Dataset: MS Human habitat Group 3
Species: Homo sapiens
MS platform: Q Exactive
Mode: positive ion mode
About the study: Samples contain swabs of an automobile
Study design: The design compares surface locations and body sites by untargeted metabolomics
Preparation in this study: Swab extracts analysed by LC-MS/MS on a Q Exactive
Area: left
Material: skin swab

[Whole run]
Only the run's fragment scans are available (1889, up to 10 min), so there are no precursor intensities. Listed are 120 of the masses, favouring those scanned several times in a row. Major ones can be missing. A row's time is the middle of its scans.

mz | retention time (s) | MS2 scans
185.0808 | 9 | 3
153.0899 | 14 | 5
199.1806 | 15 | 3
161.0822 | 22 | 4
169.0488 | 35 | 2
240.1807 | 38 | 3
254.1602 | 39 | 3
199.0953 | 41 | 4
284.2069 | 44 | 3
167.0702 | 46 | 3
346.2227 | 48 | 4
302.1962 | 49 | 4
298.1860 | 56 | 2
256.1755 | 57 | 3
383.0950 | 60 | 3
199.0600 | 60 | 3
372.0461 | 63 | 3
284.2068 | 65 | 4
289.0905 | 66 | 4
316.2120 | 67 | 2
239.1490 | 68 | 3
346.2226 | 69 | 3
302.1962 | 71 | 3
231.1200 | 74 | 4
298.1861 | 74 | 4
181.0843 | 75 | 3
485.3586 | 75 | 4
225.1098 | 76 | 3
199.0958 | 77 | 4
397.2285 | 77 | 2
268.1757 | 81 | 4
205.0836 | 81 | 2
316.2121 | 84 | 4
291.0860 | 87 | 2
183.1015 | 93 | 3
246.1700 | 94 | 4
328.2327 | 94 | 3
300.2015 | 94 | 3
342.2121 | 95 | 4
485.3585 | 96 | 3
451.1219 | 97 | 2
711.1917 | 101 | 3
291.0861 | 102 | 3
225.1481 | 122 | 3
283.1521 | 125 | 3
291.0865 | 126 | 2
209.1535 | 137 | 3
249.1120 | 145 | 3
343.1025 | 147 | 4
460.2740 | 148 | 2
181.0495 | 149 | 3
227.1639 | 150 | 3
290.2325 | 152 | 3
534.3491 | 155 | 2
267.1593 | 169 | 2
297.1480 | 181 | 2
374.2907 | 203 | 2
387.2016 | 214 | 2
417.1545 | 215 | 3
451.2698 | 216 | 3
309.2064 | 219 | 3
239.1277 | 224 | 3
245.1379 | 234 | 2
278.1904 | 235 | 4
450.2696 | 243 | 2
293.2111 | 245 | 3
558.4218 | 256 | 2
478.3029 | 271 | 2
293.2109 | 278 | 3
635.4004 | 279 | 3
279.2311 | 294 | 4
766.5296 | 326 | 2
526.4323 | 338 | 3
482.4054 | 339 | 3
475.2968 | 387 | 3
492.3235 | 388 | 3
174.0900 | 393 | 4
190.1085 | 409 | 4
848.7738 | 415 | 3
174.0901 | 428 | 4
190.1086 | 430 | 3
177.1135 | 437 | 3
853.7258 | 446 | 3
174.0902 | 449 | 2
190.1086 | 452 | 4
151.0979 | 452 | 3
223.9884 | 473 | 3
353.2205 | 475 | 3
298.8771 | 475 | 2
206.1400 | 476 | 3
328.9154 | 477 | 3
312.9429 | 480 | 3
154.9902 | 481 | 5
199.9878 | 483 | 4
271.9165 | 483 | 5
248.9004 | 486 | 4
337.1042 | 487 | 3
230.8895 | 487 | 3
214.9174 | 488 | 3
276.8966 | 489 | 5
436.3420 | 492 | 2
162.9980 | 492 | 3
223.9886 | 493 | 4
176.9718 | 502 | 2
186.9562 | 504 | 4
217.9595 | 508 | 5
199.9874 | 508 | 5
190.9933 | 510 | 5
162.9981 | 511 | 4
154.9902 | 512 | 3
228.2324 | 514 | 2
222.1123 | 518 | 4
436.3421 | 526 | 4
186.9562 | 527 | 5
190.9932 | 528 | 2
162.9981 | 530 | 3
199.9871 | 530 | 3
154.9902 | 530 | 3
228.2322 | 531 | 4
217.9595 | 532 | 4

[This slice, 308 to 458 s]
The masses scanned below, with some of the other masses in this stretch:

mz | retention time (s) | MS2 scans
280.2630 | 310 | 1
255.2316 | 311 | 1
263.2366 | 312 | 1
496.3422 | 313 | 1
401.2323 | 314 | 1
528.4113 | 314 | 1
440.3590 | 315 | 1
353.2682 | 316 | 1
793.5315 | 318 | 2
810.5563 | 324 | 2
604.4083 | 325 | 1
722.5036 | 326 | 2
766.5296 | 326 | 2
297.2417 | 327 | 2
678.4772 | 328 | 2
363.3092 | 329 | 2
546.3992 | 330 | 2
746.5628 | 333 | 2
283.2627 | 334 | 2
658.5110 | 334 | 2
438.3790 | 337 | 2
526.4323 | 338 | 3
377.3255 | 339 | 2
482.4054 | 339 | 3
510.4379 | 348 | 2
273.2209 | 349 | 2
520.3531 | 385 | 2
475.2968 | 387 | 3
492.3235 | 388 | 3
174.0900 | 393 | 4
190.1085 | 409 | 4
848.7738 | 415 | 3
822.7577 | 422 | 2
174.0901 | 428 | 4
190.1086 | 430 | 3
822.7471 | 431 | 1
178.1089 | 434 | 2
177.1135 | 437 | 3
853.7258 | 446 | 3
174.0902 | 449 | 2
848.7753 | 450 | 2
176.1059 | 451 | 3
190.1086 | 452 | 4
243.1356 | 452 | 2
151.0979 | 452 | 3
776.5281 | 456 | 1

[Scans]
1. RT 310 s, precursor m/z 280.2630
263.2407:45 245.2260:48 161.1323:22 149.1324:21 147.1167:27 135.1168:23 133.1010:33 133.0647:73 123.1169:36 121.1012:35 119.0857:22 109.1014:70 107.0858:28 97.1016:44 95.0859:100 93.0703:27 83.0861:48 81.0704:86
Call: Likely the lipid FA 18:2 amide (C18H33NO, [M+H]+). Confidence 0.77.
Annotated peaks:
81.0704 = C6H9+
83.0861 = C6H11+
93.0703 = C7H9+
95.0859 = C7H11+
97.1016 = C7H13+
107.0858 = C8H11+
109.1014 = C8H13+
119.0857 = C9H11+
121.1012 = C9H13+
123.1169 = C9H15+
135.1168 = C10H15+
147.1167 = C11H15+
149.1324 = C11H17+
245.2260 = C18H29+

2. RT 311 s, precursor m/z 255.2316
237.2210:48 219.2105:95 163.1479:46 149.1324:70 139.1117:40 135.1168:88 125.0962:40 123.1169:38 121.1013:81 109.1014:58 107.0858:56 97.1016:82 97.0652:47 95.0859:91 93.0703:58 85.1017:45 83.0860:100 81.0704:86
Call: The ion is C16H31O2+. Confidence 1.00. Class: Fatty Acyls.
Annotated peaks:
81.0704 = C6H9+
83.0860 = C6H11+
85.1017 = C6H13+
93.0703 = C7H9+
95.0859 = C7H11+
97.0652 = C6H9O+
97.1016 = C7H13+
107.0858 = C8H11+
109.1014 = C8H13+
121.1013 = C9H13+
123.1169 = C9H15+
125.0962 = C8H13O+
135.1168 = C10H15+
139.1117 = C9H15O+
219.2105 = C16H27+
237.2210 = C16H29O+

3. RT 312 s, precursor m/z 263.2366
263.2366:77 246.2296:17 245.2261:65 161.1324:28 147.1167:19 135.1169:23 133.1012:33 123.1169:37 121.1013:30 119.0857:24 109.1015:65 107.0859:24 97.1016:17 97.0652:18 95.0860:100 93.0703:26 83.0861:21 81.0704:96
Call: Comes out with scan 1, and the two masses fit one molecule, C18H33NO, as [M+H]+ there and [M+H-NH3]+ here. So this ion is probably C18H31O+.
Annotated peaks:
81.0704 = C6H9+
83.0861 = C6H11+
93.0703 = C7H9+
95.0860 = C7H11+
97.0652 = C6H9O+
97.1016 = C7H13+
107.0859 = C8H11+
109.1015 = C8H13+
119.0857 = C9H11+
121.1013 = C9H13+
123.1169 = C9H15+
135.1169 = C10H15+
147.1167 = C11H15+
161.1324 = C12H17+
245.2261 = C18H29+
263.2366 = C18H31O+ precursor

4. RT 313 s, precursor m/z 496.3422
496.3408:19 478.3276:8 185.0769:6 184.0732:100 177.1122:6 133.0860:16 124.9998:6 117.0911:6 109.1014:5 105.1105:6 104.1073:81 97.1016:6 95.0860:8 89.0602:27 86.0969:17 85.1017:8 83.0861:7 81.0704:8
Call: Level 3: LPC 16:0 | C24H50NO7P | [M+H]+.
Annotated peaks:
81.0704 = C6H9+
83.0861 = C6H11+
85.1017 = C6H13+
86.0969 = C5H12N+
95.0860 = C7H11+
97.1016 = C7H13+
104.1073 = C5H14NO+
109.1014 = C8H13+
117.0911 = C6H13O2+
124.9998 = C2H6O4P+
184.0732 = C5H15NO4P+
496.3408 = C24H51NO7P+ precursor

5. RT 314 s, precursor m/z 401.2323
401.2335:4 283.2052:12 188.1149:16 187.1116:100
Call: Likely formula C24H32O5 ([M+H]+, ion C24H33O5+). Confidence 0.97. Class: Prenol lipids.
Annotated peaks:
187.1116 = C13H15O+
283.2052 = C20H27O+
401.2335 = C24H33O5+ precursor
Possible structures for C24H32O5 [M+H]+ (probability):
Abiesadine q, CC(C)c1ccc2c(c1)C(=O)CC1C(C)(COC(=O)CCC(=O)O)CCCC21C (44%)
COC(=O)CC(=O)OCC1(C)CCCC2(C)c3ccc(C(C)C)cc3C(=O)CC12 (in silico) (4%)
something else (52%)

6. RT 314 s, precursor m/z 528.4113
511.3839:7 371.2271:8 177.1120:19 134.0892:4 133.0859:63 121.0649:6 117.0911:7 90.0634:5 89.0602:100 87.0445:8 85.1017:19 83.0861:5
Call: Likely formula C26H54O9 ([M+NH4]+, ion C26H58NO9+). Confidence 0.98. Class: Organooxygen compounds.
Annotated peaks:
83.0861 = C6H11+
85.1017 = C6H13+
87.0445 = C4H7O2+
89.0602 = C4H9O2+
117.0911 = C6H13O2+
121.0649 = C8H9O+
177.1120 = C8H17O4+
371.2271 = C16H35O9+
511.3839 = C26H55O9+
Possible structures for C26H54O9 [M+NH4]+ (probability):
CCCCCCCCCCOCCOCCOCCOCCOCCOCCOCCOCCO (46%)
CC(C)CCCCCCCOCCOCCOCCOCCOCCOCCOCCOCCO (5%)
something else (49%)

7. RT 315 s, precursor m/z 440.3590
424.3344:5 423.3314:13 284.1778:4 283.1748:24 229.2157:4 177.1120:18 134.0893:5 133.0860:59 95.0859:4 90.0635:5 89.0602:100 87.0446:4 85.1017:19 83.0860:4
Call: Likely formula C22H46O7 ([M+NH4]+, ion C22H50NO7+). Confidence 0.99. Class: Organooxygen compounds.
Annotated peaks:
83.0860 = C6H11+
85.1017 = C6H13+
87.0446 = C4H7O2+
89.0602 = C4H9O2+
95.0859 = C7H11+
177.1120 = C8H17O4+
229.2157 = C14H29O2+
283.1748 = C12H27O7+
423.3314 = C22H47O7+
Possible structures for C22H46O7 [M+NH4]+ (probability):
CCCCCCCCCCOCCOCCOCCOCCOCCOCCO (45%)
CC(C)CCCCCCCOCCOCCOCCOCCOCCOCCO (6%)
something else (49%)

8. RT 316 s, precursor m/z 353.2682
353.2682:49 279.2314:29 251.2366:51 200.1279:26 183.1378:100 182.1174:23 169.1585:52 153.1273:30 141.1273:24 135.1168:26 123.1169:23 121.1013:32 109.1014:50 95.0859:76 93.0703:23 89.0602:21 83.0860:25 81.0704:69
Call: The ion is C21H37O4+. Confidence 1.00.
Annotated peaks:
81.0704 = C6H9+
83.0860 = C6H11+
93.0703 = C7H9+
95.0859 = C7H11+
109.1014 = C8H13+
121.1013 = C9H13+
123.1169 = C9H15+
135.1168 = C10H15+
141.1273 = C9H17O+
153.1273 = C10H17O+
169.1585 = C11H21O+
183.1378 = C11H19O2+
251.2366 = C17H31O+
279.2314 = C18H31O2+
353.2682 = C21H37O4+ precursor

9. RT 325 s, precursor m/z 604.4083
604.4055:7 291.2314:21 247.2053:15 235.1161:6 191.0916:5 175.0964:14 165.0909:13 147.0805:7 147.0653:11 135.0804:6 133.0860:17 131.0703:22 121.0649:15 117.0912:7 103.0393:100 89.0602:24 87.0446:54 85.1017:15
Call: [M+NH4]+ of C31H54O10; a weak lead is CCCCCCCCCc1ccc(OCCOCCOCCOCCOCCOCCOCCOCC(=O)O)cc1 or something close to it. Confidence 0.52. Class: Phenol ethers.
Annotated peaks:
85.1017 = C6H13+
87.0446 = C4H7O2+
89.0602 = C4H9O2+
103.0393 = C4H7O3+
117.0912 = C6H13O2+
121.0649 = C8H9O+
131.0703 = C6H11O3+
135.0804 = C9H11O+
147.0653 = C6H11O4+
147.0805 = C10H11O+
165.0909 = C10H13O2+
175.0964 = C8H15O4+
191.0916 = C8H15O5+
247.2053 = C17H27O+
291.2314 = C19H31O2+
604.4055 = C31H58NO10+ precursor
Possible structures for C31H54O10 [M+NH4]+ (probability):
CCCCCCCCCc1ccc(OCCOCCOCCOCCOCCOCCOCCOCC(=O)O)cc1 (39%)
CCC(C)CCC(CC)c1ccc(OCCOCCOCCOCCOCCOCCOCCOCC(=O)O)cc1 (5%)
CCCCCCC(C)(C)c1ccc(OCCOCCOCCOCCOCCOCCOCCOCC(=O)O)cc1 (in silico) (3%)
something else (53%)

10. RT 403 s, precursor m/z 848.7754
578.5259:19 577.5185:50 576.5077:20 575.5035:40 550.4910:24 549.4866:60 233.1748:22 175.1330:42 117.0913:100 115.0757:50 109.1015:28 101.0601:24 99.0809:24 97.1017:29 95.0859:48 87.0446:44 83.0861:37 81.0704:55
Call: Tentative composition C53H102NO6+.
Annotated peaks:
81.0704 = C6H9+
83.0861 = C6H11+
87.0446 = C4H7O2+
95.0859 = C7H11+
97.1017 = C7H13+
99.0809 = C6H11O+
101.0601 = C5H9O2+
109.1015 = C8H13+
115.0757 = C6H11O2+
117.0913 = C6H13O2+
175.1330 = C9H19O3+
233.1748 = C12H25O4+
549.4866 = C35H65O4+
575.5035 = C37H67O4+
577.5185 = C37H69O4+

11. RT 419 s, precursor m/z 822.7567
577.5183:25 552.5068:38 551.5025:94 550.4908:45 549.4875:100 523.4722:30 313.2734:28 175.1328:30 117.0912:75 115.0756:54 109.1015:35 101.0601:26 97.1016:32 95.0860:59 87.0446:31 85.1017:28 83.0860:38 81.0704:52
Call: Lipid: TG 48:1 (C51H96O6, [M+NH4]+). Sum composition; the individual chains are not resolved.
Annotated peaks:
81.0704 = C6H9+
83.0860 = C6H11+
85.1017 = C6H13+
87.0446 = C4H7O2+
95.0860 = C7H11+
97.1016 = C7H13+
101.0601 = C5H9O2+
109.1015 = C8H13+
115.0756 = C6H11O2+
117.0912 = C6H13O2+
175.1328 = C9H19O3+
313.2734 = C19H37O3+
523.4722 = C33H63O4+
549.4875 = C35H65O4+
551.5025 = C35H67O4+
577.5183 = C37H69O4+

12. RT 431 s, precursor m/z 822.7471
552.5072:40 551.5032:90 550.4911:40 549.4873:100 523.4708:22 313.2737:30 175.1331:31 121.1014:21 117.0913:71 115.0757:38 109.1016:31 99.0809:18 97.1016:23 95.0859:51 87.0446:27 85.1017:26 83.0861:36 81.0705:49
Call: Tentative composition C51H98NO6+.

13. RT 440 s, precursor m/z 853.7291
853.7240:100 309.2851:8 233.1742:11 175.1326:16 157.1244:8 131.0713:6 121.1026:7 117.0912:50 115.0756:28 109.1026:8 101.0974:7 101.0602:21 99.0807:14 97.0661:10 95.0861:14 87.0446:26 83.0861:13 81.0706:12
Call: Tentative composition C53H98NaO6+.
Annotated peaks:
81.0706 = C6H9+
83.0861 = C6H11+
87.0446 = C4H7O2+
95.0861 = C7H11+
99.0807 = C6H11O+
101.0602 = C5H9O2+
115.0756 = C6H11O2+
117.0912 = C6H13O2+
131.0713 = C6H11O3+
175.1326 = C9H19O3+
233.1742 = C12H25O4+
853.7240 = C53H98NaO6+ precursor

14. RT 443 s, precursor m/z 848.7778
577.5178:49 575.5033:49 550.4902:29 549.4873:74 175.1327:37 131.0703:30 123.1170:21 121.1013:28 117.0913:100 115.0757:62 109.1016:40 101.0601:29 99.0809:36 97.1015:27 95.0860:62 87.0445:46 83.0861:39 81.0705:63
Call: Small ions: 131.0703 C6H11O3+, 123.1170 C9H15+, 121.1013 C9H13+, 117.0913 C6H13O2+, 115.0757 C6H11O2+, 109.1016 C8H13+, 101.0601 C5H9O2+, 99.0809 C6H11O+, 97.1015 C7H13+, 95.0860 C7H11+, 87.0445 C4H7O2+, 83.0861 C6H11+, 81.0705 C6H9+. No confident formula. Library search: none.

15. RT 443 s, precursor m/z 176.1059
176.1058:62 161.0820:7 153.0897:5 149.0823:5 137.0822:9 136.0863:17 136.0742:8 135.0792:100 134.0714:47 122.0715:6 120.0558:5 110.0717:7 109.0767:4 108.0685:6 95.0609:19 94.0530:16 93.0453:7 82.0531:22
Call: Tentative composition C11H14NO+. This spectrum alone may not be enough to confirm it.

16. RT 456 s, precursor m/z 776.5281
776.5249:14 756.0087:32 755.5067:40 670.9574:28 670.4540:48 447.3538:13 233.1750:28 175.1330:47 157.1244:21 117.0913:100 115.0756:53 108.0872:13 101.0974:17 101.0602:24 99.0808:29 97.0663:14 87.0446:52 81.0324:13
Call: Small ions: 117.0913 C6H13O2+, 115.0756 C6H11O2+, 101.0602 C5H9O2+, 99.0808 C6H11O+, 87.0446 C4H7O2+. No confident formula. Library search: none.

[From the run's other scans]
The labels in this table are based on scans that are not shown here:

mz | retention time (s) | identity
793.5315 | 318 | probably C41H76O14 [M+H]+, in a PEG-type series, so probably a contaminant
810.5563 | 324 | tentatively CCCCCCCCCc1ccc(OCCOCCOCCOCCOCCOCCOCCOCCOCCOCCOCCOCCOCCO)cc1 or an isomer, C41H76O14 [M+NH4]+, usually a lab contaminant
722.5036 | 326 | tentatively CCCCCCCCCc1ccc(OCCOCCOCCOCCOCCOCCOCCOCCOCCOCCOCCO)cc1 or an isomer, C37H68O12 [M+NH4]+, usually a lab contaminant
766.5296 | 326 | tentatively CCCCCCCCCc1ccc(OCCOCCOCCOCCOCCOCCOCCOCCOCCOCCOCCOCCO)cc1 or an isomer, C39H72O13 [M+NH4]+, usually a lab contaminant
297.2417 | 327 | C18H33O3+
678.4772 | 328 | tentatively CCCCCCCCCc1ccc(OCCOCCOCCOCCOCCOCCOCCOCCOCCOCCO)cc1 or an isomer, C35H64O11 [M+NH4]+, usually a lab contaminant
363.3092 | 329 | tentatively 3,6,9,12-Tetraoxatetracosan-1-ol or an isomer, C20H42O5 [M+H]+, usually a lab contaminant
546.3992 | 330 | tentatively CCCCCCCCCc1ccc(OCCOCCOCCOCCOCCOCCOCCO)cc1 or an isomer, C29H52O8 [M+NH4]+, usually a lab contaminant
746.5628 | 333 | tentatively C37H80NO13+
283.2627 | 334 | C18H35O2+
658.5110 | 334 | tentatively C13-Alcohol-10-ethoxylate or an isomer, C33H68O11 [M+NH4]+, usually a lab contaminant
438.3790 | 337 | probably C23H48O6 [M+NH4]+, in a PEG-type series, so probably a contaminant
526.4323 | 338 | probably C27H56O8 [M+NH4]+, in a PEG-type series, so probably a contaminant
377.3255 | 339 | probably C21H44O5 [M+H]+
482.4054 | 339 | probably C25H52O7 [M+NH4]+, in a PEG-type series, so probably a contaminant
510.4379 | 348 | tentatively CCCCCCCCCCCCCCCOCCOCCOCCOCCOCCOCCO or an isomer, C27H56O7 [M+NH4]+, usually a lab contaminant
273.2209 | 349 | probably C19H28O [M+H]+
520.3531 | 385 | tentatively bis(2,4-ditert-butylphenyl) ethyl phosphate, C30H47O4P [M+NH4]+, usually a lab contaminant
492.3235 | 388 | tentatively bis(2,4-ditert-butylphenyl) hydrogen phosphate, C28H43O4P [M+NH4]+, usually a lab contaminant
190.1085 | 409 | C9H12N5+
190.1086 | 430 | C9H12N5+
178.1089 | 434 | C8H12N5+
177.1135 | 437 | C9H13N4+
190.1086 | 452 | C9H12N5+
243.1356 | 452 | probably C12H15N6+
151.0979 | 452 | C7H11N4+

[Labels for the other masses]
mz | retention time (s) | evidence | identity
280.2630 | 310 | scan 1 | likely FA 18:2 amide, C18H33NO [M+H]+
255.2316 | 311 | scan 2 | C16H31O2+
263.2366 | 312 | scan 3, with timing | probably [M+H-NH3]+ of the molecule that gives 280.2630 (likely FA 18:2 amide)
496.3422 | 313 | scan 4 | LPC 16:0, C24H50NO7P [M+H]+
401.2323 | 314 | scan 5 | probably C24H32O5 [M+H]+
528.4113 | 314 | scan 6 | probably C26H54O9 [M+NH4]+, in a PEG-type series, so probably a contaminant
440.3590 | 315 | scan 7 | probably C22H46O7 [M+NH4]+, in a PEG-type series, so probably a contaminant
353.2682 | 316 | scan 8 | C21H37O4+, in a PEG-type series, so probably a contaminant
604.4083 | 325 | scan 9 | tentatively CCCCCCCCCc1ccc(OCCOCCOCCOCCOCCOCCOCCOCC(=O)O)cc1 or an isomer, C31H54O10 [M+NH4]+, usually a lab contaminant
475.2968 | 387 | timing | probably [M+H]+ of the molecule that gives 492.3235 (C28H43O4P), usually a lab contaminant
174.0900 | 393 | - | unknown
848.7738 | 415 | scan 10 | tentatively C53H102NO6+
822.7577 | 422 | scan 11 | TG 48:1, C51H96O6 [M+NH4]+
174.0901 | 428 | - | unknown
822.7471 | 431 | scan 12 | perhaps an isotope peak of C51H98NO6+
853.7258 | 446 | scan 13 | tentatively C53H98NaO6+
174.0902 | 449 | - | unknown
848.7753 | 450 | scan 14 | unknown
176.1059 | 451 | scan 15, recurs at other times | tentatively C11H14NO+ (perhaps background, or a peak's tail)
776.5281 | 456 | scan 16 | unknown

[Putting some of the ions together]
- At 310 s, 2 masses probably come from one molecule, likely FA 18:2 amide (C18H33NO): 280.2630 [M+H]+ and 263.2366 [M+H-NH3]+.
- At 388 s, 2 masses probably come from one molecule, tentatively bis(2,4-ditert-butylphenyl) hydrogen phosphate (C28H43O4P), usually a lab contaminant: 492.3235 [M+NH4]+ and 475.2968 [M+H]+.